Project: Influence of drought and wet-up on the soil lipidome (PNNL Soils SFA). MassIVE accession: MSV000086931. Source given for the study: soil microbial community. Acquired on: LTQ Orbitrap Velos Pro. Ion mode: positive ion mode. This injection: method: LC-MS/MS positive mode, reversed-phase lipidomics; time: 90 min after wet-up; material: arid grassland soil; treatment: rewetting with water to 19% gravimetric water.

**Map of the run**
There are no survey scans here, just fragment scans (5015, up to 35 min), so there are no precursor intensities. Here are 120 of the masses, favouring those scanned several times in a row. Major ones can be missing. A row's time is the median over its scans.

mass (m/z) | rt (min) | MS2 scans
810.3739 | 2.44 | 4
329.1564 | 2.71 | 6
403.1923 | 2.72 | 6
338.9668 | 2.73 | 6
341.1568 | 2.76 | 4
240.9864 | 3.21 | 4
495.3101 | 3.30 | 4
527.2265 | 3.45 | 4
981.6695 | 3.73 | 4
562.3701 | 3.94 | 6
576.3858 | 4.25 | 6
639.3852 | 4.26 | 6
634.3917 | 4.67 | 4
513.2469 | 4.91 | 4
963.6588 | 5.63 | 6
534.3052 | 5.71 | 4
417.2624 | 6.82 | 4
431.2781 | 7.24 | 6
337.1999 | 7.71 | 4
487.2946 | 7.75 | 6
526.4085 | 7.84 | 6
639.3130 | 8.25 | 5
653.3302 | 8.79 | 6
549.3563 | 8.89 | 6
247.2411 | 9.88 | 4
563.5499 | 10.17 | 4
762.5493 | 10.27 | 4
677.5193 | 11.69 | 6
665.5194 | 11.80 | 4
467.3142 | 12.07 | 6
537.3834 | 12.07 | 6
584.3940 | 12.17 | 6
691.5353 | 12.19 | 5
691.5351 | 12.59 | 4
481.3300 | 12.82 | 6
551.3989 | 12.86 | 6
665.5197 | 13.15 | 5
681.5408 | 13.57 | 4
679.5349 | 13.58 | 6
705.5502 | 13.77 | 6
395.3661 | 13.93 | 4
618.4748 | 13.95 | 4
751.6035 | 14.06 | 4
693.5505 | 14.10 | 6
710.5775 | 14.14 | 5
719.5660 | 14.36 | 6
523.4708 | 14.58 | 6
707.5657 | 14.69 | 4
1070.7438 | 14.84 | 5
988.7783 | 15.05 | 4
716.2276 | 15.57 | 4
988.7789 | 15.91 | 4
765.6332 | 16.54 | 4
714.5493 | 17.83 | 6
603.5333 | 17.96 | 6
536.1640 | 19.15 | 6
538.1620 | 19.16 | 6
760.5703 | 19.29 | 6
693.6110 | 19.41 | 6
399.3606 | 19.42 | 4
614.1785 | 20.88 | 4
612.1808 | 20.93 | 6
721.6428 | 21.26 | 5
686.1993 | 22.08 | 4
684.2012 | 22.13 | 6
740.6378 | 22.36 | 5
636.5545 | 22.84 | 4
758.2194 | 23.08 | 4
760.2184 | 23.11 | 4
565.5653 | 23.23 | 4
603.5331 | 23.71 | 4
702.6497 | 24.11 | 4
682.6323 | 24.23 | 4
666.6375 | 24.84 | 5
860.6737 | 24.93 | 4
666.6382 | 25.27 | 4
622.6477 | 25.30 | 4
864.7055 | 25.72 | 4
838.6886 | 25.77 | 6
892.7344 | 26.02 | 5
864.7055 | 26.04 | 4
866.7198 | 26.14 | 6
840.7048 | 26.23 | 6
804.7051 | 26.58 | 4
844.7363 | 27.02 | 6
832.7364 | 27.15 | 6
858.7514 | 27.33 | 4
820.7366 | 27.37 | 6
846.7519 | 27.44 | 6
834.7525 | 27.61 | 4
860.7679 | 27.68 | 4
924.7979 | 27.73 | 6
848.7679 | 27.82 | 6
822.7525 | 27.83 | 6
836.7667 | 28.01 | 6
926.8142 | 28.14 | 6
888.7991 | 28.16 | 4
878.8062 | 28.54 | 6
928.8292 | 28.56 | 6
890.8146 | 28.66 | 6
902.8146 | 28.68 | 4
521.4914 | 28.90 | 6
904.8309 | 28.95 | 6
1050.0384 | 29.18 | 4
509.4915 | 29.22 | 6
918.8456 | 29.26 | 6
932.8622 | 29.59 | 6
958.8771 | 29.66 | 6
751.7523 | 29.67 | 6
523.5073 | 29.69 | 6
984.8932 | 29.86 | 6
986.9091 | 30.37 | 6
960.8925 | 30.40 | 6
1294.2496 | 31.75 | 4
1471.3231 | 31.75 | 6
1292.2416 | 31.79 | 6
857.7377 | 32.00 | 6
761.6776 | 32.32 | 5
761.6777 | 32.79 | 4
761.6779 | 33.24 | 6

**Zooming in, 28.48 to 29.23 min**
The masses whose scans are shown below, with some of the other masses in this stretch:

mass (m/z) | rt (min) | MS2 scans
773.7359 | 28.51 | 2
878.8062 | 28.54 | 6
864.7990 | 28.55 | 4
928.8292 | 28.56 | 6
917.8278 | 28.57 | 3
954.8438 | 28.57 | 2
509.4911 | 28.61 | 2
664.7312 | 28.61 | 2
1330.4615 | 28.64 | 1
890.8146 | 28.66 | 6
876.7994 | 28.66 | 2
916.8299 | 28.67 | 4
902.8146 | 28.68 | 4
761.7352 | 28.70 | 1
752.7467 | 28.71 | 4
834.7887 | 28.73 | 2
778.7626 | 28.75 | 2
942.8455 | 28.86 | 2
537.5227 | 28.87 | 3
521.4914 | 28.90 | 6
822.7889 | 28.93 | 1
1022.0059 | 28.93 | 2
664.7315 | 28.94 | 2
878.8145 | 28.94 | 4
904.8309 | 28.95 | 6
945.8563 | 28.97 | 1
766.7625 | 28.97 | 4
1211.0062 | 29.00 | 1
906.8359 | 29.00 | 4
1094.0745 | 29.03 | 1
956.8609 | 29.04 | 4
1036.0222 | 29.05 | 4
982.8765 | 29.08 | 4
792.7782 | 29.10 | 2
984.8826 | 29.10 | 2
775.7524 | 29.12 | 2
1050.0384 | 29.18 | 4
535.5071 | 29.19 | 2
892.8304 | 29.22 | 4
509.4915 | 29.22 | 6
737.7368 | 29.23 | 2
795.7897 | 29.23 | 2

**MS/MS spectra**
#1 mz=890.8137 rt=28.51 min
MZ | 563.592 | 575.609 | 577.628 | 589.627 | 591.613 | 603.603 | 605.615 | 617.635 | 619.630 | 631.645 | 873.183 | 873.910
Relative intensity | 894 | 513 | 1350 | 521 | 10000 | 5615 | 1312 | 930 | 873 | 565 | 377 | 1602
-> Ion formula C56H108NO6+; adduct and structure open. A better scan would help confirm this.

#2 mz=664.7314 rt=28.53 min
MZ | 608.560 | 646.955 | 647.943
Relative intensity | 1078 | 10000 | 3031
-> Reads as inorganic or metal-containing ion. A better scan would help confirm this. Estimated probability 0.78.

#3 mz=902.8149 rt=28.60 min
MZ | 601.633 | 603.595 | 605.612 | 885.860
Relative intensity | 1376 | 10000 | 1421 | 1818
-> Best ion formula, uncertain: C57H108NO6+. Estimated probability 0.83.

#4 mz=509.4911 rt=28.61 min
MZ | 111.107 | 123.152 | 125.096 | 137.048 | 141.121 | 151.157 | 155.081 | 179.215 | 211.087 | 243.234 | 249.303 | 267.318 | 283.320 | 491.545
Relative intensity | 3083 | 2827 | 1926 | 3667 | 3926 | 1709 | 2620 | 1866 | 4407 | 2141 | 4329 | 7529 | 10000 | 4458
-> By mass alone: 155.081 C7H11N2O2+, 125.096 C8H13O+. No confident formula. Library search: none.

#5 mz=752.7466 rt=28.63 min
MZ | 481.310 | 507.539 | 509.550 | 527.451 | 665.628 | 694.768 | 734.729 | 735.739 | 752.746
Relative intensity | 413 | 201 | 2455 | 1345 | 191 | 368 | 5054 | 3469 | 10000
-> Best ion formula, uncertain: C48H98NO4+.

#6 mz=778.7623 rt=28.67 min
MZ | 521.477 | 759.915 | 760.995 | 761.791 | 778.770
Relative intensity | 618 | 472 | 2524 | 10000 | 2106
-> Best ion formula, uncertain: C50H100NO4+. A better scan would help confirm this. Much of the strong signal is not assigned to this ion.

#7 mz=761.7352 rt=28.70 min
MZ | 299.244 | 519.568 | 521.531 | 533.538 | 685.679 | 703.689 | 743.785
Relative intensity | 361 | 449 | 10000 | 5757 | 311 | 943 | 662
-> Best ion formula, uncertain: C50H97O4+. A better scan would help confirm this.

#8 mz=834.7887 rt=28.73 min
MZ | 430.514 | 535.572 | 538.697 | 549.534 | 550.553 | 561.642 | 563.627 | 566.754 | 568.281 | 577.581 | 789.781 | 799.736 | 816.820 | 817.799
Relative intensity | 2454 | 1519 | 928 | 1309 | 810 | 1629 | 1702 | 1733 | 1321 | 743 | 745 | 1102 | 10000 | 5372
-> Best ion formula, uncertain: C53H104NO5+.

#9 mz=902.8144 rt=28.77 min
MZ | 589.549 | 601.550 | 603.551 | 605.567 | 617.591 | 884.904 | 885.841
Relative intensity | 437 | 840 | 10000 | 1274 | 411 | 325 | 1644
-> Best ion formula, uncertain: C57H108NO6+.

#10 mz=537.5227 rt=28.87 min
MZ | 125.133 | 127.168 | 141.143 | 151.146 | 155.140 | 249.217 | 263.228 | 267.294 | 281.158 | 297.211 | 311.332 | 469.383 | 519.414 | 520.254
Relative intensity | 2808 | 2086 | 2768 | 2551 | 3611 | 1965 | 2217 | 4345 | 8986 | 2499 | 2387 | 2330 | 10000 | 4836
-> Best ion formula, uncertain: C35H69O3+. A better scan would help confirm this.

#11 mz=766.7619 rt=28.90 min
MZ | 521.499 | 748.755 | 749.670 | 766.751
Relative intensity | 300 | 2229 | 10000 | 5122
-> Best ion formula, uncertain: C49H100NO4+. Much of the strong signal is not assigned to this ion.

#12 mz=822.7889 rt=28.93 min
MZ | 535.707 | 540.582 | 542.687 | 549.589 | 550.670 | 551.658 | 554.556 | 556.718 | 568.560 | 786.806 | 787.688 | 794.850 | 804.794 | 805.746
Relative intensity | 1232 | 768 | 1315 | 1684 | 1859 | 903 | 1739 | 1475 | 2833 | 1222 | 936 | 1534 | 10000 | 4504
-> Best ion formula, uncertain: C52H104NO5+.

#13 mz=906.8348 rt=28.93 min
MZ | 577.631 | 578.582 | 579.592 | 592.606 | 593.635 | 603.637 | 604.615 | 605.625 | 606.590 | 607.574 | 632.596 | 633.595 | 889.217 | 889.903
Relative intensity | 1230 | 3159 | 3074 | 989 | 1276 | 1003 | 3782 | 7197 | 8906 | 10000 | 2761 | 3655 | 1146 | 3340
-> Best ion formula, uncertain: C57H110NO6+. What was isolated is the M+2 isotope of that ion.

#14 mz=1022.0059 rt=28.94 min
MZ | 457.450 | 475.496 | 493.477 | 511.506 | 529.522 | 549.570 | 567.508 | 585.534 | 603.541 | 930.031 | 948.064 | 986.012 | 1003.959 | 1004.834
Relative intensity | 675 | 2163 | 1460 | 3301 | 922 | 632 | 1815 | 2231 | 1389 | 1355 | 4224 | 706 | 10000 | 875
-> Best ion formula, uncertain: C66H133O6+. A better scan would help confirm this. Much of the strong signal is not assigned to this ion.

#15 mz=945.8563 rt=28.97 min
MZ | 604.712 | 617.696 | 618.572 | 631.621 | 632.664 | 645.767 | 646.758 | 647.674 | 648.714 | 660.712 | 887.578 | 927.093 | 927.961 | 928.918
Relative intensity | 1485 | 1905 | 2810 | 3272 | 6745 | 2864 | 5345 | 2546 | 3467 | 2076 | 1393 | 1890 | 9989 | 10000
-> Best ion formula, uncertain: C59H113N2O6+. This ion alone may not settle the call.

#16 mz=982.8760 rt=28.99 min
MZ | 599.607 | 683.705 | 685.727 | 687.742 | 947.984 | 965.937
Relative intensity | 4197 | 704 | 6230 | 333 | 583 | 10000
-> Best ion formula, uncertain: C63H116NO6+.

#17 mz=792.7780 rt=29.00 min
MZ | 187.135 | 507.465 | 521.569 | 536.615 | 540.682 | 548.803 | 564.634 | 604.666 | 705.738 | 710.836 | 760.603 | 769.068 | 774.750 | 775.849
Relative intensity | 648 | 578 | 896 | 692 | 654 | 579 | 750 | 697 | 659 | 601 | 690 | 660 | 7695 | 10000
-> Best ion formula, uncertain: C51H102NO4+. A better scan would help confirm this.

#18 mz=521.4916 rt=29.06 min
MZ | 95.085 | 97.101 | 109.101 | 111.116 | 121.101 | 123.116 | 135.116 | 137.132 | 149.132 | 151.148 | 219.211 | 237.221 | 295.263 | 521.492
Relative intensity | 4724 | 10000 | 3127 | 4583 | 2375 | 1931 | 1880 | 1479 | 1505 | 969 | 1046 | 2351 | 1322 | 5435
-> Ranked ion formulas (unconfirmed): C34H65O3+, score 0.86. Under C34H65O3+: assigned product ions: 295.263 C19H35O2+, 237.221 C16H29O+, 219.211 C16H27+, 151.148 C11H19+, 149.132 C11H17+, 137.132 C10H17+, 135.116 C10H15+, 123.116 C9H15+, 121.101 C9H13+, 111.116 C8H15+, 109.101 C8H13+, 97.101 C7H13+, 95.085 C7H11+. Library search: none.

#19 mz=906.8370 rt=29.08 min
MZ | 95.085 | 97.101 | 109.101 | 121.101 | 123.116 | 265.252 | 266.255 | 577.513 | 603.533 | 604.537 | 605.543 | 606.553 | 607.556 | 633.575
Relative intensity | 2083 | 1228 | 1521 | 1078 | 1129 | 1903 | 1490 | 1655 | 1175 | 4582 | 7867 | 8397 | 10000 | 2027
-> Ion formula C57H110NO6+; adduct and structure open. What was isolated is the M+2 isotope of that ion.

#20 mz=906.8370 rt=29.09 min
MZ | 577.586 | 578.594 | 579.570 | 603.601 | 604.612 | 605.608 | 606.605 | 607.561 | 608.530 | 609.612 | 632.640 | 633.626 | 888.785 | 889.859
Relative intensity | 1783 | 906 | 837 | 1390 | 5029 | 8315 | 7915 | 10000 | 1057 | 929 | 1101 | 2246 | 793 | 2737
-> Best ion formula, uncertain: C57H110NO6+. What was isolated is the M+2 isotope of that ion.

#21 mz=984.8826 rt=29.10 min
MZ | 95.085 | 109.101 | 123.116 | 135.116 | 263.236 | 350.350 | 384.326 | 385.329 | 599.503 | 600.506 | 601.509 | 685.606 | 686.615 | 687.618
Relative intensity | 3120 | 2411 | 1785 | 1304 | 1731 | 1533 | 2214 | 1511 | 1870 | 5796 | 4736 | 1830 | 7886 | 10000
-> Best ion formula, uncertain: C63H116NO6+. What was isolated is the M+2 isotope of that ion.

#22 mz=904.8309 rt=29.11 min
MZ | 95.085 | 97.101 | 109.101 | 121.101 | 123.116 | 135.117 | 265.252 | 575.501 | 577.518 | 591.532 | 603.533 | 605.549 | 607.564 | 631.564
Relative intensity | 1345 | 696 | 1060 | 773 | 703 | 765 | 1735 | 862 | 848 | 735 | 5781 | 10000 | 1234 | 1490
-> Level 3: TG 54:2 | C57H106O6 | [M+NH4]+. Only the total of carbons and double bonds is known.
Peaks: m/z 95.085 C7H11+; m/z 97.101 C7H13+; m/z 109.101 C8H13+; m/z 121.101 C9H13+; m/z 123.116 C9H15+; m/z 135.117 C10H15+; m/z 265.252 C18H33O+; m/z 575.501 C37H67O4+; m/z 577.518 C37H69O4+; m/z 591.532 C38H71O4+; m/z 603.533 C39H71O4+; m/z 605.549 C39H73O4+; m/z 607.564 C39H75O4+; m/z 631.564 C41H75O4+

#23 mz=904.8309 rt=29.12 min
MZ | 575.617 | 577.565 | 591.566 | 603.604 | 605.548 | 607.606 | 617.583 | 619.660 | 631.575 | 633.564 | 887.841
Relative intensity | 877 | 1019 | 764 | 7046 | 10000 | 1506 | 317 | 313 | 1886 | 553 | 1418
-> Likely formula C57H106O6 ([M+NH4]+, ion C57H110NO6+). Estimated probability 0.93. Class: Glycerolipids.
Peaks: m/z 603.604 C41H79O2+; m/z 605.548 C39H73O4+

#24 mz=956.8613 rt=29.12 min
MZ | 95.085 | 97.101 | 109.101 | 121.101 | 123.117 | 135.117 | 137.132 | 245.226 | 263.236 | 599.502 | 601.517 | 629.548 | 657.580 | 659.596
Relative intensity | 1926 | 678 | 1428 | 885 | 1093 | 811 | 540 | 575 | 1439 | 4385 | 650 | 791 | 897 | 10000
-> triacylglycerol; TG 58:4; C61H110O6; [M+NH4]+.
Peaks: m/z 95.085 C7H11+; m/z 97.101 C7H13+; m/z 109.101 C8H13+; m/z 121.101 C9H13+; m/z 123.117 C9H15+; m/z 135.117 C10H15+; m/z 137.132 C10H17+; m/z 245.226 C18H29+; m/z 263.236 C18H31O+; m/z 599.502 C39H67O4+; m/z 601.517 C39H69O4+; m/z 629.548 C41H73O4+; m/z 657.580 C43H77O4+; m/z 659.596 C43H79O4+

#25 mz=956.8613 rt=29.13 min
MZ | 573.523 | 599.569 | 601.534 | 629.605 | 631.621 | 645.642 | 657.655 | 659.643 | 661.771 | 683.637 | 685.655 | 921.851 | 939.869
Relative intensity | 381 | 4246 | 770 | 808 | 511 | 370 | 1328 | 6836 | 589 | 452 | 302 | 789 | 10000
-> Ion formula C61H114NO6+; adduct and structure open. A better scan would help confirm this.

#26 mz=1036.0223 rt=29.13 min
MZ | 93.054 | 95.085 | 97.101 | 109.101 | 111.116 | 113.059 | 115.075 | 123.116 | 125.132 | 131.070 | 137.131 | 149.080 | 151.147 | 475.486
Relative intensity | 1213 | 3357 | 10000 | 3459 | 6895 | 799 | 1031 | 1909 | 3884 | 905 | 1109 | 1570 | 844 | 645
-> By mass alone: 151.147 C11H19+, 131.070 C6H11O3+, 125.132 C9H17+, 123.116 C9H15+, 115.075 C6H11O2+, 111.116 C8H15+, 109.101 C8H13+, 97.101 C7H13+, 95.085 C7H11+, 93.054 C3H9O3+. No confident formula. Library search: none.

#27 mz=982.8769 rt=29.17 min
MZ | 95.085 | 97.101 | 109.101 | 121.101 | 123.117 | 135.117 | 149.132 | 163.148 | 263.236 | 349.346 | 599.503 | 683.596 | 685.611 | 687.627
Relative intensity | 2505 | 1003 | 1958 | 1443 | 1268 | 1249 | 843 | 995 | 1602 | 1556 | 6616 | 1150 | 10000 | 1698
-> [M+NH4]+ of TG 60:5, C63H112O6 (rule-based lipid annotation).
Peaks: m/z 95.085 C7H11+; m/z 97.101 C7H13+; m/z 109.101 C8H13+; m/z 121.101 C9H13+; m/z 123.117 C9H15+; m/z 135.117 C10H15+; m/z 149.132 C11H17+; m/z 163.148 C12H19+; m/z 263.236 C18H31O+; m/z 349.346 C24H45O+; m/z 599.503 C39H67O4+; m/z 683.596 C45H79O4+; m/z 685.611 C45H81O4+; m/z 687.627 C45H83O4+

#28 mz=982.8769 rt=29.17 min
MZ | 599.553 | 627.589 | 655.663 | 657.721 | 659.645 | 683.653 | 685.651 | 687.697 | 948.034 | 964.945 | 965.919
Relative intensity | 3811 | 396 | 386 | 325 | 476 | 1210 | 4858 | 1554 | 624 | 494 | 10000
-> Ion formula C63H116NO6+; adduct and structure open. A better scan would help confirm this.

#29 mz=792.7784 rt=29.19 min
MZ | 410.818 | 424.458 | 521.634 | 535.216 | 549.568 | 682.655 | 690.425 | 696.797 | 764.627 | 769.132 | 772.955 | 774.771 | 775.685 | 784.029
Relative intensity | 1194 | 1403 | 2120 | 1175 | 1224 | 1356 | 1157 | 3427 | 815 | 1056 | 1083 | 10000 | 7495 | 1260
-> Best ion formula, uncertain: C51H102NO4+.

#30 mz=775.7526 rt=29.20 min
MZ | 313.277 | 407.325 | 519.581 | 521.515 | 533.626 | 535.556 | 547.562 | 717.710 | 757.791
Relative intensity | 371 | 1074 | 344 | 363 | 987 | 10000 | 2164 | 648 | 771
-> Best ion formula, uncertain: C51H99O4+. This ion alone may not settle the call. Much of the strong signal is not assigned to this ion.

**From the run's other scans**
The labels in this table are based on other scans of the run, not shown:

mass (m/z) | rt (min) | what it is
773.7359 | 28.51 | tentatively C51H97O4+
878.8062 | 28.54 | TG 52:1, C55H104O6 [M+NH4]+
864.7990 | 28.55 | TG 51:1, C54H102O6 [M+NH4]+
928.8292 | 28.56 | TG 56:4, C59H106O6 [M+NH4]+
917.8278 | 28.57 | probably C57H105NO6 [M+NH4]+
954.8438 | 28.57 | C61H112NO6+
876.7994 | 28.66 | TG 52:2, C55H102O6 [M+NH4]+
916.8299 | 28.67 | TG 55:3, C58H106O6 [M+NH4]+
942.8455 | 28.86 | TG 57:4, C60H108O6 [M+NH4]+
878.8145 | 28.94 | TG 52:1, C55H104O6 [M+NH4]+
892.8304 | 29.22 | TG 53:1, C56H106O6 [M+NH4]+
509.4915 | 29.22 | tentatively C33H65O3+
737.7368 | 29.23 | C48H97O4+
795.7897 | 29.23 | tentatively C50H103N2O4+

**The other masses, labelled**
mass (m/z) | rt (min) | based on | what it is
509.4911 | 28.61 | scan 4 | unknown
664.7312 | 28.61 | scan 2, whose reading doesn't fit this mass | unknown
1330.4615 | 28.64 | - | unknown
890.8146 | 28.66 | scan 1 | probably C56H108NO6+
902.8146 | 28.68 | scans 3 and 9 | tentatively C57H108NO6+
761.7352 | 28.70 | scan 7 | tentatively C50H97O4+
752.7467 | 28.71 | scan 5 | tentatively C48H98NO4+
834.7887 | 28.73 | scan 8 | tentatively C53H104NO5+
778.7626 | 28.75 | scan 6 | tentatively C50H100NO4+ (the spectrum may be mixed)
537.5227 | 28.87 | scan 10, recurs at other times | tentatively C35H69O3+ (perhaps background, or a peak's tail)
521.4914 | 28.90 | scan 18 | unknown
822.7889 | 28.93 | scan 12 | tentatively C52H104NO5+
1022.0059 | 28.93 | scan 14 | tentatively C66H133O6+ (the spectrum may be mixed)
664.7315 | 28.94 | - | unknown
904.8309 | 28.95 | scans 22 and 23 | TG 54:2, C57H106O6 [M+NH4]+
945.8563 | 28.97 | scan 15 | tentatively C59H113N2O6+
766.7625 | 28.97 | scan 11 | tentatively C49H100NO4+ (the spectrum may be mixed)
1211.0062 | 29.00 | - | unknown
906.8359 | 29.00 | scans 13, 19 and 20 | perhaps an isotope peak of C57H110NO6+
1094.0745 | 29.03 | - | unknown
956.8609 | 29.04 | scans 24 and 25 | TG 58:4, C61H110O6 [M+NH4]+
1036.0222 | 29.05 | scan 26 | unknown
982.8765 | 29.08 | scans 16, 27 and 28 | TG 60:5, C63H112O6 [M+NH4]+
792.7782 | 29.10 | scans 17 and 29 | tentatively C51H102NO4+
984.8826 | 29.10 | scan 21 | perhaps an isotope peak of C63H116NO6+
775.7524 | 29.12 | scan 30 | tentatively C51H99O4+ (the spectrum may be mixed)
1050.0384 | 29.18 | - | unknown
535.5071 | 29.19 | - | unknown